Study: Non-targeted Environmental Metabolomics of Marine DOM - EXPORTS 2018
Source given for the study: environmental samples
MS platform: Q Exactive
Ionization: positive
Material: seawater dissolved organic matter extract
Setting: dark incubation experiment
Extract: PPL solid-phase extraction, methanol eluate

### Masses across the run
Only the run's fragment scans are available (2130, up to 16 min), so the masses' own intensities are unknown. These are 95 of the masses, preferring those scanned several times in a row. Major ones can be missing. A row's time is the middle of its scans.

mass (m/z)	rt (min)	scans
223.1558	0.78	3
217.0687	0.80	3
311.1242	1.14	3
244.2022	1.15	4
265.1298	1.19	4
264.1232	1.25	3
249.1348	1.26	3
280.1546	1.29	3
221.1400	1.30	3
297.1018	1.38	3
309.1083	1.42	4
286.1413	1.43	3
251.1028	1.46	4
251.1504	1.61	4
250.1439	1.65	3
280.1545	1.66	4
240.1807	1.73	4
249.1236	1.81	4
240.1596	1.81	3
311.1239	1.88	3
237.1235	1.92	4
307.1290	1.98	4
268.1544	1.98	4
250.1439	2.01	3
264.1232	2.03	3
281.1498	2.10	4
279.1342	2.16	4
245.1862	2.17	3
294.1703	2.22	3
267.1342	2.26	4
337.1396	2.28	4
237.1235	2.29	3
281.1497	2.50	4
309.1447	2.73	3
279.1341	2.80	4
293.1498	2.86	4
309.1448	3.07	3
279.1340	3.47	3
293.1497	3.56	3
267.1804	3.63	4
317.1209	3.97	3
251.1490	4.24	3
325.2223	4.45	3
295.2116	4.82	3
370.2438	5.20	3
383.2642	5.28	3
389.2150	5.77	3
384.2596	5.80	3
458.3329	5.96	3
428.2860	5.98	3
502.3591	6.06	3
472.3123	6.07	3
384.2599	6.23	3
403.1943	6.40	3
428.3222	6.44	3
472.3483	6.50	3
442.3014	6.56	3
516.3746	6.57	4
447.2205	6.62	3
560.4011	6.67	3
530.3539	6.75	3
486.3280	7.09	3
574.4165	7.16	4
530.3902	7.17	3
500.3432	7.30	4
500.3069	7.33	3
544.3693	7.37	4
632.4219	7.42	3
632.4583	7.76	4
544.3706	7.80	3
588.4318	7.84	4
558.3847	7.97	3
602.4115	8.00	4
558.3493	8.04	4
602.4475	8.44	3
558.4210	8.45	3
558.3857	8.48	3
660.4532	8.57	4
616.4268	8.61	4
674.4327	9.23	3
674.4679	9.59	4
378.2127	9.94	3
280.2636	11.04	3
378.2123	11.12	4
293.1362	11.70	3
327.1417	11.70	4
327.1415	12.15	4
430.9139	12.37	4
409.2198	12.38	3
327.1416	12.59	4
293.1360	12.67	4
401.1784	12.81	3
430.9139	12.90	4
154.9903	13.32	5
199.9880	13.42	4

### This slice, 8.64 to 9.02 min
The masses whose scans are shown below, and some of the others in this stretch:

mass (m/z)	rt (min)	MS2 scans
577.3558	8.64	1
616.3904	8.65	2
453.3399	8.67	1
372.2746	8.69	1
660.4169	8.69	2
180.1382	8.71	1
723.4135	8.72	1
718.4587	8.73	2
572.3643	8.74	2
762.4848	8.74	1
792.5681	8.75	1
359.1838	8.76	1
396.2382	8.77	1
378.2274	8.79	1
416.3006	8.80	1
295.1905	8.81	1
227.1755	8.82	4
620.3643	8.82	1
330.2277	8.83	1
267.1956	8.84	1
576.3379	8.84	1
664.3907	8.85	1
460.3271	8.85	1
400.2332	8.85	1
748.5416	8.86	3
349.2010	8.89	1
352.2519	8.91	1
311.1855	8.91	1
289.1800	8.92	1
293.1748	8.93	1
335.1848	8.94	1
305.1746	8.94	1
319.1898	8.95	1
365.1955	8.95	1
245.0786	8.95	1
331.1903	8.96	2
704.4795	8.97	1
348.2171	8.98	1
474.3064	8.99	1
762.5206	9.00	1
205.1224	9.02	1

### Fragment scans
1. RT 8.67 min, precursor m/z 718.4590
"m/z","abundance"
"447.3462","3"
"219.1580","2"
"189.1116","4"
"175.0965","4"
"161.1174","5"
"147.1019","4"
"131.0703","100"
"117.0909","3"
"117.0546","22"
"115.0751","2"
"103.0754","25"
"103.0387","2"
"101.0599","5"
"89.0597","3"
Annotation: Low-mass fragments fit 131.0703 C6H11O3+, 117.0546 C5H9O3+, 103.0754 C5H11O2+.

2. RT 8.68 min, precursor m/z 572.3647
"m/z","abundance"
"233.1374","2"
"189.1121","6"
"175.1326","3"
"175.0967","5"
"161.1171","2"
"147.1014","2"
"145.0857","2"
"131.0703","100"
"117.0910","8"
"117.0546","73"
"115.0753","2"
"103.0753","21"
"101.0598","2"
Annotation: Likely formula C26H50O12 ([M+NH4]+, ion C26H54NO12+). A better scan would help confirm this. Confidence 0.92.
Chance of each structure for C26H50O12 [M+NH4]+: C=CCOCCOCCOCCOCCOCCOCCOCCOCCOCCOCCC(=O)OCC: 0.10; CCOC(=O)CCOCCOCCOCCOCCOCCOCCOCCOCCC(=O)OC(C)(C)C: 0.05; not listed: 0.85
Fragment ions: 103.0753 C5H11O2+; 117.0546 C5H9O3+; 117.0910 C6H13O2+; 131.0703 C6H11O3+; 175.0967 C8H15O4+; 189.1121 C9H17O4+

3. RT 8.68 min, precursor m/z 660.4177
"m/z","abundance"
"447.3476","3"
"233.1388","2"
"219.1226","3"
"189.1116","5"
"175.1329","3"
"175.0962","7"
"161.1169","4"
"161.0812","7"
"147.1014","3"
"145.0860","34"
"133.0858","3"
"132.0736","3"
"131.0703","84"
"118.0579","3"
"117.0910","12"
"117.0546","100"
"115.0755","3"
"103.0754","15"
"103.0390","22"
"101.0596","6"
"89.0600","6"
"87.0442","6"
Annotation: Likely formula C30H58O14 ([M+NH4]+, ion C30H62NO14+). Confidence 0.97.
Fragment ions: 87.0442 C4H7O2+; 89.0600 C4H9O2+; 101.0596 C5H9O2+; 103.0390 C4H7O3+; 103.0754 C5H11O2+; 117.0546 C5H9O3+; 117.0910 C6H13O2+; 131.0703 C6H11O3+; 145.0860 C7H13O3+; 161.0812 C7H13O4+; 161.1169 C8H17O3+; 175.0962 C8H15O4+; 189.1116 C9H17O4+

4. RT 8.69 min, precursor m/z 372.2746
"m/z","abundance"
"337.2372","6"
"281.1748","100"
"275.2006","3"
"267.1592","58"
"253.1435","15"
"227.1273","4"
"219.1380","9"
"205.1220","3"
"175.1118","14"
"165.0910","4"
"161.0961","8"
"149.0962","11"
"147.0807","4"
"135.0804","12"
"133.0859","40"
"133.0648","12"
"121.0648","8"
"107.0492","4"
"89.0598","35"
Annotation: Likely formula C20H34O5 ([M+NH4]+, ion C20H38NO5+). Much of the strong signal is not assigned to this ion.

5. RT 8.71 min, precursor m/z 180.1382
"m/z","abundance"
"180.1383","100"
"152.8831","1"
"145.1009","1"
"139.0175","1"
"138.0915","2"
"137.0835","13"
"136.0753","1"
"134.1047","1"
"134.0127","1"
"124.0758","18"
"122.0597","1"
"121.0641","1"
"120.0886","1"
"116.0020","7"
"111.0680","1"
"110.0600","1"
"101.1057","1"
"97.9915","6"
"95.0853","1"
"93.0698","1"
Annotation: Composition C11H18NO+; not identified further. Confidence 1.00.
Fragment ions: 124.0758 C7H10NO+ (loss of C4H8); 136.0753 C8H10NO+ (loss of C3H8); 137.0835 C8H11NO+•; 138.0915 C8H12NO+ (loss of C3H6); 180.1383 precursor

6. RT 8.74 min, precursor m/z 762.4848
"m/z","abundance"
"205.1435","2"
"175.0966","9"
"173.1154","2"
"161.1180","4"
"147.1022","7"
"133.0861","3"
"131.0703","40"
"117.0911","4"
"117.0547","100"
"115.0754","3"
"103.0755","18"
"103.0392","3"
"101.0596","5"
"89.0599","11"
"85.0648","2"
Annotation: Low-mass fragments fit 131.0703 C6H11O3+, 117.0547 C5H9O3+, 103.0755 C5H11O2+, 101.0596 C5H9O2+, 89.0599 C4H9O2+.

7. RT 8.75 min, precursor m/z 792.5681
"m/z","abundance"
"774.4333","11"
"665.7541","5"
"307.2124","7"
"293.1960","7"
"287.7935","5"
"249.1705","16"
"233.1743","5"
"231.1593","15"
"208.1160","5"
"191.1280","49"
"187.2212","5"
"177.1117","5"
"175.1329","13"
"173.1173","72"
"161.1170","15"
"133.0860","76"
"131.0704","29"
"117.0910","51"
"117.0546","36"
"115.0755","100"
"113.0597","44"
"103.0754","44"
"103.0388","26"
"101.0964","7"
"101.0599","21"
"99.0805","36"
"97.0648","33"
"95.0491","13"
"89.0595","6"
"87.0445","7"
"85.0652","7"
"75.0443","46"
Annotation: Tentative composition C38H82NO15+. Confidence 0.53.
Fragment ions: 75.0443 C3H7O2+; 85.0652 C5H9O+; 87.0445 C4H7O2+; 89.0595 C4H9O2+; 95.0491 C6H7O+; 97.0648 C6H9O+; 99.0805 C6H11O+; 101.0599 C5H9O2+; 101.0964 C6H13O+; 103.0388 C4H7O3+; 103.0754 C5H11O2+; 113.0597 C6H9O2+; 115.0755 C6H11O2+; 117.0546 C5H9O3+; 117.0910 C6H13O2+; 131.0704 C6H11O3+; 133.0860 C6H13O3+; 161.1170 C8H17O3+; 173.1173 C9H17O3+; 175.1329 C9H19O3+; 177.1117 C8H17O4+; 191.1280 C9H19O4+; 231.1593 C12H23O4+; 233.1743 C12H25O4+; 249.1705 C12H25O5+; 293.1960 C14H29O6+; 307.2124 C15H31O6+

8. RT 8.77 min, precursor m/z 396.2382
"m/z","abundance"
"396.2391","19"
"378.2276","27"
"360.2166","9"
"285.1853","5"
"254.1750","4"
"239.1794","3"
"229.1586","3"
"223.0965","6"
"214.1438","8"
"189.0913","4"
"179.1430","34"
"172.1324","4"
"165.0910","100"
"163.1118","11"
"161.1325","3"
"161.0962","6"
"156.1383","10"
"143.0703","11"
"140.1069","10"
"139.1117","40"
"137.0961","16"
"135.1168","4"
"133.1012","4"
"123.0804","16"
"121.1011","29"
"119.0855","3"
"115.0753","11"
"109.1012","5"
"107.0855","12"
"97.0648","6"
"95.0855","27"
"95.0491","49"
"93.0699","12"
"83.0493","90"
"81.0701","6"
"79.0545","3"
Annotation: Composition C21H34NO6+; not identified further. Confidence 1.00.
Fragment ions: 81.0701 C6H9+; 83.0493 C5H7O+; 93.0699 C7H9+; 95.0491 C6H7O+; 95.0855 C7H11+; 97.0648 C6H9O+; 107.0855 C8H11+; 109.1012 C8H13+; 115.0753 C6H11O2+; 121.1011 C9H13+; 123.0804 C8H11O+; 133.1012 C10H13+; 137.0961 C9H13O+; 139.1117 C9H15O+; 140.1069 C8H14NO+; 143.0703 C7H11O3+; 156.1383 C9H18NO+; 161.0962 C11H13O+; 163.1118 C11H15O+; 165.0910 C10H13O2+; 179.1430 C12H19O+; 214.1438 C11H20NO3+; 223.0965 C12H15O4+; 254.1750 C14H24NO3+; 285.1853 C19H25O2+; 360.2166 C21H30NO4+ (loss of 2 H2O); 378.2276 C21H32NO5+ (loss of H2O); 396.2391 precursor

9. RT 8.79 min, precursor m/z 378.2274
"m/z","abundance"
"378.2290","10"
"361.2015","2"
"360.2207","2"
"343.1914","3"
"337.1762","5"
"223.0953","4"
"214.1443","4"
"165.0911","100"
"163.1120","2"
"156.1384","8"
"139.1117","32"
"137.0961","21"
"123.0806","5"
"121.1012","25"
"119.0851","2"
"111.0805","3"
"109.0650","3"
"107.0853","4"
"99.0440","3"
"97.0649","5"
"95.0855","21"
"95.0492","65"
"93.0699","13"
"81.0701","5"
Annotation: Composition C21H32NO5+; not identified further. Confidence 1.00.
Fragment ions: 81.0701 C6H9+; 93.0699 C7H9+; 95.0492 C6H7O+; 95.0855 C7H11+; 97.0649 C6H9O+; 121.1012 C9H13+; 123.0806 C8H11O+; 137.0961 C9H13O+; 139.1117 C9H15O+; 156.1384 C9H18NO+; 165.0911 C10H13O2+; 214.1443 C11H20NO3+; 378.2290 precursor

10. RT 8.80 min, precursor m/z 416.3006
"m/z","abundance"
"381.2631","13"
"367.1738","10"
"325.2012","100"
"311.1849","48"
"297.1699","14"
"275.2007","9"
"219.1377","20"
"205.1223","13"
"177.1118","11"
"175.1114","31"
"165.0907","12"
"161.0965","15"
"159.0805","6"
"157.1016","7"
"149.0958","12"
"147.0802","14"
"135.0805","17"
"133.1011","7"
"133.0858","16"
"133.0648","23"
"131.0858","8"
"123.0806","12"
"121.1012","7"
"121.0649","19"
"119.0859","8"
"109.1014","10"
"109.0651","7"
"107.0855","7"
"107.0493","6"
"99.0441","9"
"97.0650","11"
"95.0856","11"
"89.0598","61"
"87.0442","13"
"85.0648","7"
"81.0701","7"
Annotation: Likely formula C22H38O6 ([M+NH4]+, ion C22H42NO6+). Confidence 0.95.
Fragment ions: 81.0701 C6H9+; 85.0648 C5H9O+; 87.0442 C4H7O2+; 95.0856 C7H11+; 97.0650 C6H9O+; 99.0441 C5H7O2+; 107.0493 C7H7O+; 107.0855 C8H11+; 109.0651 C7H9O+; 109.1014 C8H13+; 119.0859 C9H11+; 121.0649 C8H9O+; 121.1012 C9H13+; 123.0806 C8H11O+; 131.0858 C10H11+; 133.0648 C9H9O+; 133.1011 C10H13+; 135.0805 C9H11O+; 147.0802 C10H11O+; 149.0958 C10H13O+; 157.1016 C12H13+; 159.0805 C11H11O+; 161.0965 C11H13O+; 165.0907 C10H13O2+; 175.1114 C12H15O+; 205.1223 C13H17O2+; 219.1377 C14H19O2+; 381.2631 C22H37O5+ (loss of H2O + NH3)

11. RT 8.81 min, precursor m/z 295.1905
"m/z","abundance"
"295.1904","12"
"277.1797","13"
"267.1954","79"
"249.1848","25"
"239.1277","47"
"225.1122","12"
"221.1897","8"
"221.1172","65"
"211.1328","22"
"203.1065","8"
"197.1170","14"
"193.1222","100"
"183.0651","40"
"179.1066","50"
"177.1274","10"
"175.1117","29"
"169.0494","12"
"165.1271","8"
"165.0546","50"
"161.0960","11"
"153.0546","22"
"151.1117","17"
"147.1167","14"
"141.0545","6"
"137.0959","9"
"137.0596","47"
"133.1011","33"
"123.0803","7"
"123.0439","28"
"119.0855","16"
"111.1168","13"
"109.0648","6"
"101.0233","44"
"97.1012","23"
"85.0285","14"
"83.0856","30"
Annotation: Composition C17H27O4+; not identified further. Confidence 0.99.
Fragment ions: 83.0856 C6H11+; 85.0285 C4H5O2+; 97.1012 C7H13+; 101.0233 C4H5O3+; 109.0648 C7H9O+; 111.1168 C8H15+; 119.0855 C9H11+; 123.0439 C7H7O2+; 123.0803 C8H11O+; 133.1011 C10H13+; 137.0596 C8H9O2+; 137.0959 C9H13O+; 141.0545 C7H9O3+; 147.1167 C11H15+; 151.1117 C10H15O+; 153.0546 C8H9O3+; 161.0960 C11H13O+; 165.0546 C9H9O3+; 165.1271 C11H17O+; 169.0494 C8H9O4+; 175.1117 C12H15O+; 177.1274 C12H17O+; 179.1066 C11H15O2+; 183.0651 C9H11O4+; 193.1222 C12H17O2+; 197.1170 C11H17O3+ (loss of C6H10O); 211.1328 C12H19O3+ (loss of C5H8O); 221.1172 C13H17O3+ (loss of C4H10O); 221.1897 C15H25O+ (loss of C2H2O3); 225.1122 C12H17O4+ (loss of C5H10); 239.1277 C13H19O4+ (loss of C4H8); 249.1848 C16H25O2+ (loss of CH2O2); 267.1954 C16H27O3+ (loss of CO); 277.1797 C17H25O3+ (loss of H2O); 295.1904 precursor

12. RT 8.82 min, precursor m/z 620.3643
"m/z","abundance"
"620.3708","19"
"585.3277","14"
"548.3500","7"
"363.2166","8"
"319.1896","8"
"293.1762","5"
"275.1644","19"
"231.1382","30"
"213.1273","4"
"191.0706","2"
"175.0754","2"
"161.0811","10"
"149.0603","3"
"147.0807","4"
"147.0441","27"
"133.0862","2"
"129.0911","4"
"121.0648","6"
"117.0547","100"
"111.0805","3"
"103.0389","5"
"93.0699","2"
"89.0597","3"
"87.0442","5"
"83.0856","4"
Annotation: Likely formula C30H50O12 ([M+NH4]+, ion C30H54NO12+). Confidence 0.99.
Fragment ions: 83.0856 C6H11+; 87.0442 C4H7O2+; 103.0389 C4H7O3+; 117.0547 C5H9O3+; 121.0648 C8H9O+; 147.0441 C9H7O2+; 161.0811 C7H13O4+; 213.1273 C15H17O+; 231.1382 C15H19O2+; 275.1644 C17H23O3+; 319.1896 C19H27O4+; 585.3277 C30H49O11+ (loss of H2O + NH3); 620.3708 precursor

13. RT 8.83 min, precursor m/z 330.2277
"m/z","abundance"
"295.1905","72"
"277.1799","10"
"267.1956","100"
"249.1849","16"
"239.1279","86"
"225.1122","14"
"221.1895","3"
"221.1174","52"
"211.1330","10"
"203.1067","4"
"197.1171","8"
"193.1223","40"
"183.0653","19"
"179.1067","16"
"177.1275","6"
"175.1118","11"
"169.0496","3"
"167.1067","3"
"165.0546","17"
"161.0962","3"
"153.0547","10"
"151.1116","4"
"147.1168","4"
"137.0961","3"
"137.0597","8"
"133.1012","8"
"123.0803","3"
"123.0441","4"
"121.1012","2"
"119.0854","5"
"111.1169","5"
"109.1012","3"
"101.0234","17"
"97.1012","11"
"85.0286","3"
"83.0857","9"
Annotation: Likely formula C17H28O5 ([M+NH4]+, ion C17H32NO5+). Confidence 0.96.
Fragment ions: 83.0857 C6H11+; 97.1012 C7H13+; 101.0234 C4H5O3+; 111.1169 C8H15+; 119.0854 C9H11+; 133.1012 C10H13+; 137.0597 C8H9O2+; 147.1168 C11H15+; 151.1116 C10H15O+; 153.0547 C8H9O3+; 165.0546 C9H9O3+; 175.1118 C12H15O+; 177.1275 C12H17O+; 179.1067 C11H15O2+; 197.1171 C11H17O3+; 211.1330 C12H19O3+; 249.1849 C16H25O2+; 267.1956 C16H27O3+ (loss of CH5NO2); 277.1799 C17H25O3+ (loss of 2 H2O + NH3); 295.1905 C17H27O4+ (loss of H2O + NH3)

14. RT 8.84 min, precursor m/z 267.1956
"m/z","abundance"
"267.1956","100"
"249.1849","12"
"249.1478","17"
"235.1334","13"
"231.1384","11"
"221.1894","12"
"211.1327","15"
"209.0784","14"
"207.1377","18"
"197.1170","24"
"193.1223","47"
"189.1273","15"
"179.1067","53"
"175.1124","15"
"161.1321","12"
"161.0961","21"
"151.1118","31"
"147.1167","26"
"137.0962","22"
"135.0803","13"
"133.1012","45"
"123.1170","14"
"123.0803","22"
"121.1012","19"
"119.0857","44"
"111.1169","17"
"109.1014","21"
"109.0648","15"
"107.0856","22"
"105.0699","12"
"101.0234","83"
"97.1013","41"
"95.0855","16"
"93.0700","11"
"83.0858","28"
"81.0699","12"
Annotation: Composition C16H27O3+; not identified further. Confidence 1.00.
Fragment ions: 81.0699 C6H9+; 83.0858 C6H11+; 93.0700 C7H9+; 95.0855 C7H11+; 97.1013 C7H13+; 101.0234 C4H5O3+; 105.0699 C8H9+; 107.0856 C8H11+; 109.0648 C7H9O+; 109.1014 C8H13+; 111.1169 C8H15+; 119.0857 C9H11+; 121.1012 C9H13+; 123.0803 C8H11O+; 123.1170 C9H15+; 133.1012 C10H13+; 135.0803 C9H11O+; 137.0962 C9H13O+; 147.1167 C11H15+; 151.1118 C10H15O+; 161.1321 C12H17+; 179.1067 C11H15O2+ (loss of C5H12O); 189.1273 C13H17O+; 193.1223 C12H17O2+ (loss of C4H10O); 197.1170 C11H17O3+ (loss of C5H10); 207.1377 C13H19O2+ (loss of C3H8O); 211.1327 C12H19O3+ (loss of C4H8); 221.1894 C15H25O+ (loss of CH2O2); 249.1849 C16H25O2+ (loss of H2O); 267.1956 precursor

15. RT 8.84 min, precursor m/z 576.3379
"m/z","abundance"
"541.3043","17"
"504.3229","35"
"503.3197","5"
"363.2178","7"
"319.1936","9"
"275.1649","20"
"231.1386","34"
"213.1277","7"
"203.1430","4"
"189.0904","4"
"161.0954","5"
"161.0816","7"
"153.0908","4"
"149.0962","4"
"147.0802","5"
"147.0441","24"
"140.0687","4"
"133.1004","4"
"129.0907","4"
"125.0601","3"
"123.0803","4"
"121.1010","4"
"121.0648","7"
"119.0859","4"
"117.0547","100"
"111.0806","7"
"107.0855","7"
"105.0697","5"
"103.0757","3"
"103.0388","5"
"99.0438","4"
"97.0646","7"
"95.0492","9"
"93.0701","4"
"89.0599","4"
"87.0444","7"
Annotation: Low-mass fragments fit 121.0648 C8H9O+, 117.0547 C5H9O3+, 111.0806 C7H11O+, 107.0855 C8H11+, 103.0388 C4H7O3+, 97.0646 C6H9O+, 95.0492 C6H7O+, 87.0444 C4H7O2+.

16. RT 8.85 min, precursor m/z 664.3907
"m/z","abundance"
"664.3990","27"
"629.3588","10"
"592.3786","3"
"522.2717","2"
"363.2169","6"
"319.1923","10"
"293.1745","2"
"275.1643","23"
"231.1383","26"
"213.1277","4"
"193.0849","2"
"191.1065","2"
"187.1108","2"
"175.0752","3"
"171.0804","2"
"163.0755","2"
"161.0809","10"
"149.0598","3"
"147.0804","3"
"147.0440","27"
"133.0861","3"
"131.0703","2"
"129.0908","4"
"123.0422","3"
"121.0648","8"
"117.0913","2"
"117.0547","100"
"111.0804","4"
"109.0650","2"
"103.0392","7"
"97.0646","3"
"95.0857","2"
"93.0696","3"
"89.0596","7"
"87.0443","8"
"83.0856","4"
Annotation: Tentative composition C32H58NO13+. Confidence 0.51.
Fragment ions: 87.0443 C4H7O2+; 89.0596 C4H9O2+; 103.0392 C4H7O3+; 111.0804 C7H11O+; 117.0547 C5H9O3+; 121.0648 C8H9O+; 147.0440 C9H7O2+; 161.0809 C7H13O4+; 213.1277 C15H17O+; 231.1383 C15H19O2+; 275.1643 C17H23O3+; 363.2169 C21H31O5+

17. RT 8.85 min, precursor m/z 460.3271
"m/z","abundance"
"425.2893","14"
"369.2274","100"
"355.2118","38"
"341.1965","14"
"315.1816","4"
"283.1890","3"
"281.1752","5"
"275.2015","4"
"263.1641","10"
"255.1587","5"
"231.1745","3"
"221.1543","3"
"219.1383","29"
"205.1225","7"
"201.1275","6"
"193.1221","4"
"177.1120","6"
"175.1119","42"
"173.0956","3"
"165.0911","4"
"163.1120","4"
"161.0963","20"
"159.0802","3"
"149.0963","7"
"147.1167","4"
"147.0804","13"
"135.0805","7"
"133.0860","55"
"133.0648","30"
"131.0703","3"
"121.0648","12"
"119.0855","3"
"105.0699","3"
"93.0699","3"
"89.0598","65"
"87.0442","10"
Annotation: Likely formula C24H42O7 ([M+NH4]+, ion C24H46NO7+). Confidence 0.99.
Fragment ions: 87.0442 C4H7O2+; 121.0648 C8H9O+; 133.0648 C9H9O+; 135.0805 C9H11O+; 147.0804 C10H11O+; 149.0963 C10H13O+; 161.0963 C11H13O+; 165.0911 C10H13O2+; 175.1119 C12H15O+; 201.1275 C14H17O+; 205.1225 C13H17O2+; 219.1383 C14H19O2+; 255.1587 C14H23O4+; 425.2893 C24H41O6+ (loss of H2O + NH3)

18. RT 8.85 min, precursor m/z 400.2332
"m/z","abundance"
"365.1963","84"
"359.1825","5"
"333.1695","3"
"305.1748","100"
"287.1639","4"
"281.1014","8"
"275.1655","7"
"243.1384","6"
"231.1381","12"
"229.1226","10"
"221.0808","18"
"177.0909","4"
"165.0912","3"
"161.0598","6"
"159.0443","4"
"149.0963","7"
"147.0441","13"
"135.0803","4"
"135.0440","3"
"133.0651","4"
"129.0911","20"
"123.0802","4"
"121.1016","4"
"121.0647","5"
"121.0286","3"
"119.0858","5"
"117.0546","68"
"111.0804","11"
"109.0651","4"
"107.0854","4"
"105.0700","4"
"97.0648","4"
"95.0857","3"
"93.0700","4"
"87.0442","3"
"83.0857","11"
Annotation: Likely formula C20H30O7 ([M+NH4]+, ion C20H34NO7+). Confidence 0.93.
Fragment ions: 83.0857 C6H11+; 105.0700 C8H9+; 107.0854 C8H11+; 109.0651 C7H9O+; 111.0804 C7H11O+; 117.0546 C5H9O3+; 119.0858 C9H11+; 121.0647 C8H9O+; 129.0911 C7H13O2+; 147.0441 C9H7O2+; 149.0963 C10H13O+; 159.0443 C10H7O2+; 161.0598 C10H9O2+; 287.1639 C18H23O3+; 305.1748 C18H25O4+; 365.1963 C20H29O6+ (loss of H2O + NH3)

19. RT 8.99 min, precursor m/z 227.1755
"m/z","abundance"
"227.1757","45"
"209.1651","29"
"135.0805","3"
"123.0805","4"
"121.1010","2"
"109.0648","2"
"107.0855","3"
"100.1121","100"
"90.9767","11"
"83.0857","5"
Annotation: Composition C12H23N2O2+; not identified further. Confidence 1.00.
Fragment ions: 83.0857 C6H11+; 100.1121 C6H14N+; 209.1651 C12H21N2O+ (loss of H2O); 227.1757 precursor

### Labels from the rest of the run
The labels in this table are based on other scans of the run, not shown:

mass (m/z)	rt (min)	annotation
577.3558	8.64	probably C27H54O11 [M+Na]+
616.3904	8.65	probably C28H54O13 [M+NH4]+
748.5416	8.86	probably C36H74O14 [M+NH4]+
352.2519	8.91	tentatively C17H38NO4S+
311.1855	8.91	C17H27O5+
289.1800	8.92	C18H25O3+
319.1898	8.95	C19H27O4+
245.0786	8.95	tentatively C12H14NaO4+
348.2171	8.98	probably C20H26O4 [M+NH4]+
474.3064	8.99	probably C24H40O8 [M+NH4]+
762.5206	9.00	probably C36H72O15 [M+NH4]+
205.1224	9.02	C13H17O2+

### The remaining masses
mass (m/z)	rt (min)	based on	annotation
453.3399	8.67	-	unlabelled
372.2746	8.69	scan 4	probably C20H34O5 [M+NH4]+ (the spectrum may be mixed)
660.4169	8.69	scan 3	probably C30H58O14 [M+NH4]+
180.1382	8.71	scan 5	C11H18NO+
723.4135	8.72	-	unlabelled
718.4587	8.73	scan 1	unlabelled
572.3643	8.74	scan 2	probably C26H50O12 [M+NH4]+
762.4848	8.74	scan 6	unlabelled
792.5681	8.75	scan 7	tentatively C38H82NO15+
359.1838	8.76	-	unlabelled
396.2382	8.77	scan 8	C21H34NO6+
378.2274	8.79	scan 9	C21H32NO5+
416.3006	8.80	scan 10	probably C22H38O6 [M+NH4]+
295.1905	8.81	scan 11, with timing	probably [M+H-H2O]+ of the molecule that gives 330.2277 (C17H28O5)
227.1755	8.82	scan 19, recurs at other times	C12H23N2O2+ (perhaps background, or a peak's tail)
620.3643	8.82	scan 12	probably C30H50O12 [M+NH4]+
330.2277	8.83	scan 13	probably C17H28O5 [M+NH4]+
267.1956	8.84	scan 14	C16H27O3+
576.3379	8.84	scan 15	unlabelled
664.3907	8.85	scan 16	tentatively C32H58NO13+
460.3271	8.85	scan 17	probably C24H42O7 [M+NH4]+
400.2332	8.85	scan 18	probably C20H30O7 [M+NH4]+
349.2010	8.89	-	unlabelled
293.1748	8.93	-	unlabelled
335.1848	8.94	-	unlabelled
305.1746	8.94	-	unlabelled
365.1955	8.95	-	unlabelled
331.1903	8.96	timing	probably [M+H]+ of the molecule that gives 348.2171 (C20H26O4)
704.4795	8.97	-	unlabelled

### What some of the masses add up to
- At 8.83 min, 2 masses probably come from one molecule, C17H28O5: 330.2277 [M+NH4]+ and 295.1905 [M+H-H2O]+.
- At 8.98 min, 2 masses probably come from one molecule, C20H26O4: 348.2171 [M+NH4]+ and 331.1903 [M+H]+.